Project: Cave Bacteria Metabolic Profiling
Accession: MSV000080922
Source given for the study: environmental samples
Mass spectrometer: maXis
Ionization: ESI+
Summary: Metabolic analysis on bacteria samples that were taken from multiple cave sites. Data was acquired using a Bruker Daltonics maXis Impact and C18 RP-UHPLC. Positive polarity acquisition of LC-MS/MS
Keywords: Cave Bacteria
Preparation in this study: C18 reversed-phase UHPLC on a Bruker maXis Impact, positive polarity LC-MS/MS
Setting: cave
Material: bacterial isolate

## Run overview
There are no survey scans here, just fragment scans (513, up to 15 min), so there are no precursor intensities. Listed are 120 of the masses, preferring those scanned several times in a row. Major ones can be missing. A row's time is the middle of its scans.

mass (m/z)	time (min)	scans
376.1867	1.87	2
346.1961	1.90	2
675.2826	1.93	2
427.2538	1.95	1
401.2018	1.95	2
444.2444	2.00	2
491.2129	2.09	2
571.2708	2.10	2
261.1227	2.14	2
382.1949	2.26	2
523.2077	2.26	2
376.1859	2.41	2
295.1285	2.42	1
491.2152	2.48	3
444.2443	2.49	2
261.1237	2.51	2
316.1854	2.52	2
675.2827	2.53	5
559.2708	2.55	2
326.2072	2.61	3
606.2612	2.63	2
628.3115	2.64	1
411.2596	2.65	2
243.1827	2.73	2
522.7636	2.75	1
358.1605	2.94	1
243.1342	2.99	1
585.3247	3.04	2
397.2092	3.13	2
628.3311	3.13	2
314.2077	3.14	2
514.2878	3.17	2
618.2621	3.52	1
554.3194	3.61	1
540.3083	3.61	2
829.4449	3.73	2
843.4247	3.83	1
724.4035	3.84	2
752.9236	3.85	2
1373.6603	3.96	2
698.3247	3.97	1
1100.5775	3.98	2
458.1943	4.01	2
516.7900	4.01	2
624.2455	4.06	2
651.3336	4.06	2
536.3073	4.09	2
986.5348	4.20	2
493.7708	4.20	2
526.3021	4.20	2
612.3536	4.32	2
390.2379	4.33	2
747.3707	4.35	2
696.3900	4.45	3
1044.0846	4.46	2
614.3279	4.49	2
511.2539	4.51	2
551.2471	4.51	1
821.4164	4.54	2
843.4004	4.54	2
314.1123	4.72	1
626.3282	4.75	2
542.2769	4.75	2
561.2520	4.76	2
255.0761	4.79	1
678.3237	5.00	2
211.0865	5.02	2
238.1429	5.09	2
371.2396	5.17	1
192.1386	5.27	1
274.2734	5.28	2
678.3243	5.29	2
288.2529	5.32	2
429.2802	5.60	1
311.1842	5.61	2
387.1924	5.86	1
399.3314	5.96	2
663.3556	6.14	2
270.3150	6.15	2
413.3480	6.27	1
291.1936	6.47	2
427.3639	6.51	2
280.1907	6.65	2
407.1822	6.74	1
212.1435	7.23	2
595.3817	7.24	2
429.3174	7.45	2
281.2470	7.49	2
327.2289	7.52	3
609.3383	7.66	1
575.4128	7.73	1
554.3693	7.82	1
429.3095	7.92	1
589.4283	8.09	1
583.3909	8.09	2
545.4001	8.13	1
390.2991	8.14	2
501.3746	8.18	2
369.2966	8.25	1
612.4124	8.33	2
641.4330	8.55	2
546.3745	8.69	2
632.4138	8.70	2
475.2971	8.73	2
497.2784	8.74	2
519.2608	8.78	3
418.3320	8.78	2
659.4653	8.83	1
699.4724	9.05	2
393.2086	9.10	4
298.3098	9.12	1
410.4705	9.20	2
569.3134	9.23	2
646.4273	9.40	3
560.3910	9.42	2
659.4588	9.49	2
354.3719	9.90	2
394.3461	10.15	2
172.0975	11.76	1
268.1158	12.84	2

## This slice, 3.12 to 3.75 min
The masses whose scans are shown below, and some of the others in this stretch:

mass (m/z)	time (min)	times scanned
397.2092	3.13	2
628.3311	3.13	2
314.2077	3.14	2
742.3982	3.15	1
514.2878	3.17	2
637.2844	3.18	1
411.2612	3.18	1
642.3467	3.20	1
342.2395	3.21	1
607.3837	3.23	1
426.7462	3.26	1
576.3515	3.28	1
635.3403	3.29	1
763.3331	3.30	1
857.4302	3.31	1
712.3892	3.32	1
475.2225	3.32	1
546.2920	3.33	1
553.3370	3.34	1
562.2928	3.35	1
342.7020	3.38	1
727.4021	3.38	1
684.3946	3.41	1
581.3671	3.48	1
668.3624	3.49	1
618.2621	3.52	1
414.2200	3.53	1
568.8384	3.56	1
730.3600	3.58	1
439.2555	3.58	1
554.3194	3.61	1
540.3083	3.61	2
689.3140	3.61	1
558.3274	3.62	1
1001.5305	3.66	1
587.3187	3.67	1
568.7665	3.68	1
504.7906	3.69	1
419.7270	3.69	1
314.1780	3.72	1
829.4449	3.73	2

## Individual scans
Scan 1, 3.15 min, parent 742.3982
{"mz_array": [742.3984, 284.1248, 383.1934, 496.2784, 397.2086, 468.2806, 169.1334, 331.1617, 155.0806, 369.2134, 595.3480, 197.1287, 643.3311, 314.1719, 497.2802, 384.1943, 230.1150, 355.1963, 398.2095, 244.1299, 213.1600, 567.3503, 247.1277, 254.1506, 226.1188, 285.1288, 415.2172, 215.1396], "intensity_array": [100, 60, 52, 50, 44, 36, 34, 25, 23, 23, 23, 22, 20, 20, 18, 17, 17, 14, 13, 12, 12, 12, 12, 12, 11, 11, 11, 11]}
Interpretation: Tentatively CCC(C)C(NC(=O)C(CCC(=O)O)NC(=O)CNC(=O)C1CCCN1C(=O)C(N)C(C)C)C(=O)NC(C(=O)NC(CCC(=O)O)C(=O)O)C(C)C or a related isomer (C33H55N7O12, [M+H]+).
Peak assignments: m/z 155.0806 C7H11N2O2+ | m/z 169.1334 C9H17N2O+ | m/z 197.1287 C10H17N2O2+ | m/z 213.1600 C11H21N2O2+ | m/z 215.1396 C10H19N2O3+ | m/z 226.1188 C10H16N3O3+ | m/z 254.1506 C12H20N3O3+ | m/z 643.3311 C28H47N6O11+ | m/z 742.3984 C33H56N7O12+ (precursor)

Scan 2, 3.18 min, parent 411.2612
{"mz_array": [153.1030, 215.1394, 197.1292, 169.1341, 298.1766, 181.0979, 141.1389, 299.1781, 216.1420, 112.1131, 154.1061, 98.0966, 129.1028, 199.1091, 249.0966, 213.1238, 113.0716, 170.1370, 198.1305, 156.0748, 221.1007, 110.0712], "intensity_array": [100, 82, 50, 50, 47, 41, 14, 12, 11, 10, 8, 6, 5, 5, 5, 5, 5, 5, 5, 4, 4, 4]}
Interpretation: Ion C20H35N4O5+, likely [M+H]+ of C20H34N4O5; structure open.
Peak assignments: m/z 98.0966 C6H12N+ | m/z 110.0712 C5H8N3+ | m/z 112.1131 C7H14N+ | m/z 113.0716 C5H9N2O+ | m/z 129.1028 C6H13N2O+ | m/z 141.1389 C8H17N2+ | m/z 153.1030 C8H13N2O+ | m/z 169.1341 C9H17N2O+ | m/z 181.0979 C9H13N2O2+ | m/z 197.1292 C10H17N2O2+ | m/z 199.1091 C9H15N2O3+ | m/z 213.1238 C10H17N2O3+ | m/z 215.1394 C10H19N2O3+ | m/z 298.1766 C14H24N3O4+

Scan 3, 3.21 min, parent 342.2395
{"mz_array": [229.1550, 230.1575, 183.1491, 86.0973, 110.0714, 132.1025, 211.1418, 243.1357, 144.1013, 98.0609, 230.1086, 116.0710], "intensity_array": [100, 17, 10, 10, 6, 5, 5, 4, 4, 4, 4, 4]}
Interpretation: [M+H]+ of C17H31N3O4; probably diprotin A, CCC(C)C(N)C(=O)N1CCCC1C(=O)NC(C(=O)O)C(C)CC or a near isomer.
Peak assignments: m/z 86.0973 C5H12N+ | m/z 98.0609 C5H8NO+ | m/z 110.0714 C5H8N3+ | m/z 116.0710 C5H10NO2+ | m/z 132.1025 C6H14NO2+ | m/z 144.1013 C7H14NO2+ | m/z 183.1491 C10H19N2O+ | m/z 211.1418 C11H19N2O2+ | m/z 229.1550 C11H21N2O3+ | m/z 243.1357 C11H19N2O4+

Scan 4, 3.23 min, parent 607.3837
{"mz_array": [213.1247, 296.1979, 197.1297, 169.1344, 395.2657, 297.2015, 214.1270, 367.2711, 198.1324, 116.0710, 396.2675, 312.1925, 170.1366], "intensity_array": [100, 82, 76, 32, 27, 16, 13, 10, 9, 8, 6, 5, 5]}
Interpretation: Tentatively CC(C)C(NC(=O)C1CCCN1)C(=O)NC(C(=O)NC(C(=O)N1CCCC1C(=O)N1CCCC1C(=O)O)C(C)C)C(C)C or a related isomer (C30H50N6O7, [M+H]+). Likely class: Polypeptides.
Peak assignments: m/z 116.0710 C5H10NO2+ | m/z 169.1344 C9H17N2O+ | m/z 197.1297 C10H17N2O2+ | m/z 213.1247 C10H17N2O3+

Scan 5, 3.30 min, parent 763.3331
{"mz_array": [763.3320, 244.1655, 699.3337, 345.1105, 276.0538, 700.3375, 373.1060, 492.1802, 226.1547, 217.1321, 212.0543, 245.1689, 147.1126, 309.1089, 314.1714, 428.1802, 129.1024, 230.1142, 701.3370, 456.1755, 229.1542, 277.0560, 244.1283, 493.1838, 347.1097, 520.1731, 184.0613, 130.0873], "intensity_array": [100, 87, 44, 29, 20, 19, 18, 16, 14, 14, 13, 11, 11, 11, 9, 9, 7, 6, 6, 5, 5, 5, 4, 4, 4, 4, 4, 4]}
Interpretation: Tentative composition C35H51N6O11S+.
Peak assignments: m/z 129.1024 C6H13N2O+ | m/z 130.0873 C6H12NO2+ | m/z 147.1126 C6H15N2O2+ | m/z 226.1547 C11H20N3O2+ | m/z 229.1542 C11H21N2O3+ | m/z 230.1142 C9H16N3O4+ | m/z 244.1283 C10H18N3O4+ | m/z 244.1655 C11H22N3O3+ | m/z 763.3320 C35H51N6O11S+ (precursor)

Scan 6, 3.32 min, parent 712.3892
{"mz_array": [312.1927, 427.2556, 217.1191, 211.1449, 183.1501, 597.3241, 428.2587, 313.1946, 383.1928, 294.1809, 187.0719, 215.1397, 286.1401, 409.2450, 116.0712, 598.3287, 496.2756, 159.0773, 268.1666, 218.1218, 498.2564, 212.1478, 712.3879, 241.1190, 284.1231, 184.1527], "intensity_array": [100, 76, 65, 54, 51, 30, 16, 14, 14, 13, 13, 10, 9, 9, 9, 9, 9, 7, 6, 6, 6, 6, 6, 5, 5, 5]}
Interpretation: Tentative composition C32H54N7O11+.
Peak assignments: m/z 116.0712 C5H10NO2+ | m/z 159.0773 C6H11N2O3+ | m/z 183.1501 C10H19N2O+ | m/z 211.1449 C11H19N2O2+ | m/z 215.1397 C10H19N2O3+ | m/z 712.3879 C32H54N7O11+ (precursor)

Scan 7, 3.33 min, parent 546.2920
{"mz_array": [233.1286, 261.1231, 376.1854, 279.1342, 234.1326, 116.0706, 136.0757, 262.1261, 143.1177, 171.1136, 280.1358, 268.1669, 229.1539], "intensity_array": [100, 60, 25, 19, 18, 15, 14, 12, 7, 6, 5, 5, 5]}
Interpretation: Tentatively CC(N)C(=O)NC(C(=O)N1CCCC1C(=O)NC(Cc1ccc(O)cc1)C(=O)N1CCCC1C(=O)O)C(C)C or a related isomer (C27H39N5O7, [M+H]+). Likely class: Polypeptides.
Peak assignments: m/z 116.0706 C5H10NO2+ | m/z 136.0757 C8H10NO+ | m/z 143.1177 C7H15N2O+ | m/z 171.1136 C8H15N2O2+ | m/z 229.1539 C11H21N2O3+ | m/z 233.1286 C13H17N2O2+ | m/z 261.1231 C14H17N2O3+ | m/z 279.1342 C14H19N2O4+

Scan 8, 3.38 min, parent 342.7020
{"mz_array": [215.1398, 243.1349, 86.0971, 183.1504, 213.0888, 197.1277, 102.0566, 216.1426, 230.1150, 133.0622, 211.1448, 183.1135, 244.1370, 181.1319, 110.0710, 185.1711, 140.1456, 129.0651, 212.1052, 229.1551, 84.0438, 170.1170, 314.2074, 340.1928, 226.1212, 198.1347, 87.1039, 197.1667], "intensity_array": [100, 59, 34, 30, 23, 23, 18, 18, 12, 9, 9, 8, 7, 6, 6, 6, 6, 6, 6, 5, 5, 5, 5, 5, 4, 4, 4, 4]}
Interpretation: Low-mass fragments fit 102.0566 C4H8NO2+, 86.0971 C5H12N+. No formula scored well. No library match.

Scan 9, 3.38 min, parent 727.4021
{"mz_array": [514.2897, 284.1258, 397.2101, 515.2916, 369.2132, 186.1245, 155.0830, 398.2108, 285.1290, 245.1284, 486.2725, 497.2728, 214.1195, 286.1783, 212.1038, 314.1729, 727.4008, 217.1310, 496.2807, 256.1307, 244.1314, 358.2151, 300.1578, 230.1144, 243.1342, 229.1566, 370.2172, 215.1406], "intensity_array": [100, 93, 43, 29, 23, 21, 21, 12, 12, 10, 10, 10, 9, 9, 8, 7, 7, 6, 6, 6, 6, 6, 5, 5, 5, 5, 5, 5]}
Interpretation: Tentative composition C32H55N8O11+. A better scan would help confirm this.
Peak assignments: m/z 155.0830 C7H11N2O2+ | m/z 186.1245 C8H16N3O2+ | m/z 212.1038 C9H14N3O3+ | m/z 214.1195 C9H16N3O3+ | m/z 217.1310 C8H17N4O3+ | m/z 727.4008 C32H55N8O11+ (precursor)

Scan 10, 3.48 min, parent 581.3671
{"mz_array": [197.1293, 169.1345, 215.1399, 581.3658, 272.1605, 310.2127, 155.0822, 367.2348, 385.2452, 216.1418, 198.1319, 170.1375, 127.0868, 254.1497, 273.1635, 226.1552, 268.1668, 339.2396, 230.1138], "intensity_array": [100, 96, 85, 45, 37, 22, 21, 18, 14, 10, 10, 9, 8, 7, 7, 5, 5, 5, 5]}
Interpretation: Ion C28H49N6O7+, likely [M+H]+ of C28H48N6O7; structure open. Likely class: Polypeptides. A better scan would help confirm this.
Possible structures for C28H48N6O7 [M+H]+ (probability): CC(C)CC(NC(=O)C(NC(=O)C1CCCN1)C(C)C)C(=O)NCC(=O)N1CCCC1C(=O)NC(C(=O)O)C(C)C 16% | none of these 84%
Peak assignments: m/z 127.0868 C6H11N2O+ | m/z 155.0822 C7H11N2O2+ | m/z 169.1345 C9H17N2O+ | m/z 197.1293 C10H17N2O2+ | m/z 215.1399 C10H19N2O3+ | m/z 226.1552 C11H20N3O2+ | m/z 230.1138 C9H16N3O4+ | m/z 254.1497 C12H20N3O3+ | m/z 272.1605 C12H22N3O4+ | m/z 310.2127 C16H28N3O3+ | m/z 367.2348 C18H31N4O4+ | m/z 581.3658 C28H49N6O7+ (precursor)

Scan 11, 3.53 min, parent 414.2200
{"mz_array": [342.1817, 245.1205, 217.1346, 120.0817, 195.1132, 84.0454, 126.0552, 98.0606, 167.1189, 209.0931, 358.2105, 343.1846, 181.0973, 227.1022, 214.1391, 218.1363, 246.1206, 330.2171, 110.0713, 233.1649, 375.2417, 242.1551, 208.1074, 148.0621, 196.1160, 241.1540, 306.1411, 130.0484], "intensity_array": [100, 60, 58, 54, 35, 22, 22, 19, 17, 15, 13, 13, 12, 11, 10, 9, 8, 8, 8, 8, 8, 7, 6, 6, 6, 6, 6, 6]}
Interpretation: Low-mass fragments fit 84.0454 C4H6NO+. No formula scored well. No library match.

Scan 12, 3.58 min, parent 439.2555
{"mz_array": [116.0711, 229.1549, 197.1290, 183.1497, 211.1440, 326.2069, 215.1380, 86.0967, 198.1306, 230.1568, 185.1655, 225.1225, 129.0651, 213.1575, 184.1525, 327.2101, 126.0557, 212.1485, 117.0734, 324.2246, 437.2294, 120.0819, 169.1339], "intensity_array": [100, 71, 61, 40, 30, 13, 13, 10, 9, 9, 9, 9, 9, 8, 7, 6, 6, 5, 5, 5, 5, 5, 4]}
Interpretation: Ion C21H35N4O6+, likely [M+H]+ of C21H34N4O6; structure open.
Peak assignments: m/z 86.0967 C5H12N+ | m/z 116.0711 C5H10NO2+ | m/z 120.0819 C8H10N+ | m/z 126.0557 C6H8NO2+ | m/z 129.0651 C5H9N2O2+ | m/z 169.1339 C9H17N2O+ | m/z 183.1497 C10H19N2O+ | m/z 185.1655 C10H21N2O+ | m/z 197.1290 C10H17N2O2+ | m/z 211.1440 C11H19N2O2+ | m/z 213.1575 C11H21N2O2+ | m/z 215.1380 C10H19N2O3+ | m/z 225.1225 C11H17N2O3+ | m/z 229.1549 C11H21N2O3+ | m/z 326.2069 C16H28N3O4+

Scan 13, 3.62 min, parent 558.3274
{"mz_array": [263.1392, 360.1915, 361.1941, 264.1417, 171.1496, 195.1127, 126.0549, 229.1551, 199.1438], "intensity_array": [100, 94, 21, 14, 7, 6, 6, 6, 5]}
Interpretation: [M+H]+ of C29H43N5O6; probably CC(C)C(N)C(=O)NC(C(=O)N1CCCC1C(=O)N1CCCC1C(=O)NC(Cc1ccccc1)C(=O)O)C(C)C or a near isomer. Likely class: Polypeptides.
Peak assignments: m/z 126.0549 C6H8NO2+ | m/z 171.1496 C9H19N2O+ | m/z 195.1127 C10H15N2O2+ | m/z 199.1438 C10H19N2O2+ | m/z 229.1551 C11H21N2O3+ | m/z 263.1392 C14H19N2O3+

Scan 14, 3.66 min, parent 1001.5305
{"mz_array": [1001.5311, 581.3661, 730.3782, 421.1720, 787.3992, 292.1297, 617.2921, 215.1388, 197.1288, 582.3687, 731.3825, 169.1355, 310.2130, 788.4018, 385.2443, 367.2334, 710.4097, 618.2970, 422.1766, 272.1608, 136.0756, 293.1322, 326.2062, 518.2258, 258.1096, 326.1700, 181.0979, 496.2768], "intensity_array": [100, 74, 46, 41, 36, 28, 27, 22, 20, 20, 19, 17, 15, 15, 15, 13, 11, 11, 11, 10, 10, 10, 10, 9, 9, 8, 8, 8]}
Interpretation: Ion C47H73N10O14+, likely [M+H]+ of C47H72N10O14; structure open. Likely class: Carboxylic acids and derivatives.
Possible structures for C47H72N10O14 [M+H]+ (probability): CC(C)CC(NC(=O)C(NC(=O)C1CCCN1C(=O)C(CCC(=O)O)NC(=O)C(CCC(N)=O)NC(=O)C(N)Cc1ccc(O)cc1)C(C)C)C(=O)NCC(=O)N1CCCC1C(=O)NC(C(=O)O)C(C)C 43% | none of these 57%
Peak assignments: m/z 136.0756 C8H10NO+ | m/z 169.1355 C9H17N2O+ | m/z 181.0979 C9H13N2O2+ | m/z 197.1288 C10H17N2O2+ | m/z 1001.5311 C47H73N10O14+ (precursor)

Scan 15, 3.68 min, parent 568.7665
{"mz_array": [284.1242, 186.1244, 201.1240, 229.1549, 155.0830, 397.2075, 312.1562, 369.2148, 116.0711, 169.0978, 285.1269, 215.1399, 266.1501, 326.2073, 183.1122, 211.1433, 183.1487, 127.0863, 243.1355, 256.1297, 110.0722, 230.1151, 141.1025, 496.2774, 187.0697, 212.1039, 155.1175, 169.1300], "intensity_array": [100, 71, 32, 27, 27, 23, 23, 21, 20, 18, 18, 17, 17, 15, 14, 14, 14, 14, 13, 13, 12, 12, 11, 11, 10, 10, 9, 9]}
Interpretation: Low-mass fragments fit 116.0711 C5H10NO2+. No formula scored well. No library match.

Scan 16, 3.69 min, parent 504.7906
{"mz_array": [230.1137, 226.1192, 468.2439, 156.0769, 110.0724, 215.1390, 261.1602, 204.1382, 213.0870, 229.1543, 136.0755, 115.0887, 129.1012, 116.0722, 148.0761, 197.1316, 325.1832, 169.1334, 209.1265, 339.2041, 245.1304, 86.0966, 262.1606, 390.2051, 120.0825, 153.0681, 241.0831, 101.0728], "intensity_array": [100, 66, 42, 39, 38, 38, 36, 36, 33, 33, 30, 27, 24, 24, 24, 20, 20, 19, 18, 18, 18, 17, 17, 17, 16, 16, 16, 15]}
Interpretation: Low-mass fragments fit 116.0722 C5H10NO2+, 101.0728 C4H9N2O+, 86.0966 C5H12N+. No formula scored well. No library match.

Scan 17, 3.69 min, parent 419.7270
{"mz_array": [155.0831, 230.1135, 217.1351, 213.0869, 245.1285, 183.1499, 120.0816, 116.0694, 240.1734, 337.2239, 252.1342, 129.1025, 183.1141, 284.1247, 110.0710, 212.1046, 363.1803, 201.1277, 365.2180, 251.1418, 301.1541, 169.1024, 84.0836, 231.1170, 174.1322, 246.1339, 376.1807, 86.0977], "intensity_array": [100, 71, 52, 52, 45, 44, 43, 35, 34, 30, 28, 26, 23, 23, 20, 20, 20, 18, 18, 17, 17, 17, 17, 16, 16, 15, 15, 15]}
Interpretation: Low-mass fragments fit 116.0694 C5H10NO2+, 86.0977 C5H12N+. No formula scored well. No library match.

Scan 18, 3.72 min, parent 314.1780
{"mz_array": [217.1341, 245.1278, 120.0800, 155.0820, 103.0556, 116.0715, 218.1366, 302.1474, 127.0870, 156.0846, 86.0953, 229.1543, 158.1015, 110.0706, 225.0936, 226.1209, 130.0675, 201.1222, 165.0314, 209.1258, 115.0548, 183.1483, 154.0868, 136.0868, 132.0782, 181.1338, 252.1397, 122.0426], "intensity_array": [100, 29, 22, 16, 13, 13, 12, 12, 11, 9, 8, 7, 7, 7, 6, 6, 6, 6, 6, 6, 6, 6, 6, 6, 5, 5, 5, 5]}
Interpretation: Low-mass fragments fit 116.0715 C5H10NO2+, 86.0953 C5H12N+. No formula scored well. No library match.

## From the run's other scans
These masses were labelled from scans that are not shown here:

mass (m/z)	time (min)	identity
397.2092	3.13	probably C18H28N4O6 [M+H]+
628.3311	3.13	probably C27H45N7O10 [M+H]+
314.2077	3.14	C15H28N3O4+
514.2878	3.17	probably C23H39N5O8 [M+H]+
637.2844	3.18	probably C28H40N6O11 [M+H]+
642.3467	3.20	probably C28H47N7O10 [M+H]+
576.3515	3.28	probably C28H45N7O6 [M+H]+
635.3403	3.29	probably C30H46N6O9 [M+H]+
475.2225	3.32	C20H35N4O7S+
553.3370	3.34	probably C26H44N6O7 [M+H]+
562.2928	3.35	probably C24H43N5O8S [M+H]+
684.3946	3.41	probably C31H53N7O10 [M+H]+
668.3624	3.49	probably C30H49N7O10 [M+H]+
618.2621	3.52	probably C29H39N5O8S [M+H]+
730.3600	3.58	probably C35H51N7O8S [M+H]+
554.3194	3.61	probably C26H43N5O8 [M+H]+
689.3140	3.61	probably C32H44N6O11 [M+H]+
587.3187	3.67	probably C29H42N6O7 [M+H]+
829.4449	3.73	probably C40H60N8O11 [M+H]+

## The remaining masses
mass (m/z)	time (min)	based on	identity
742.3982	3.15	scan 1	tentatively CCC(C)C(NC(=O)C(CCC(=O)O)NC(=O)CNC(=O)C1CCCN1C(=O)C(N)C(C)C)C(=O)NC(C(=O)NC(CCC(=O)O)C(=O)O)C(C)C or an isomer, C33H55N7O12 [M+H]+
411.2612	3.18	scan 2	probably C20H34N4O5 [M+H]+
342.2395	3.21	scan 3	likely diprotin A or an isomer, C17H31N3O4 [M+H]+
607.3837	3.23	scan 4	tentatively CC(C)C(NC(=O)C1CCCN1)C(=O)NC(C(=O)NC(C(=O)N1CCCC1C(=O)N1CCCC1C(=O)O)C(C)C)C(C)C or an isomer, C30H50N6O7 [M+H]+
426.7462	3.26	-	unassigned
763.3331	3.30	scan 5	tentatively C35H51N6O11S+
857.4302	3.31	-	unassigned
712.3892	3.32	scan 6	tentatively C32H54N7O11+
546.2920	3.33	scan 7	tentatively CC(N)C(=O)NC(C(=O)N1CCCC1C(=O)NC(Cc1ccc(O)cc1)C(=O)N1CCCC1C(=O)O)C(C)C or an isomer, C27H39N5O7 [M+H]+
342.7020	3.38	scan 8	unassigned
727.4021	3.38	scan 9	tentatively C32H55N8O11+
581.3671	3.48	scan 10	probably C28H48N6O7 [M+H]+
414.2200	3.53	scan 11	unassigned
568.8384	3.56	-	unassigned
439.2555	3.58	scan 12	probably C21H34N4O6 [M+H]+
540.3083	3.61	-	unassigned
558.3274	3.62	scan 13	likely CC(C)C(N)C(=O)NC(C(=O)N1CCCC1C(=O)N1CCCC1C(=O)NC(Cc1ccccc1)C(=O)O)C(C)C or an isomer, C29H43N5O6 [M+H]+
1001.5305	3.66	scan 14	probably C47H72N10O14 [M+H]+
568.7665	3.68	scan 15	unassigned
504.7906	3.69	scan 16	unassigned
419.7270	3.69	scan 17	unassigned
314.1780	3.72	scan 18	unassigned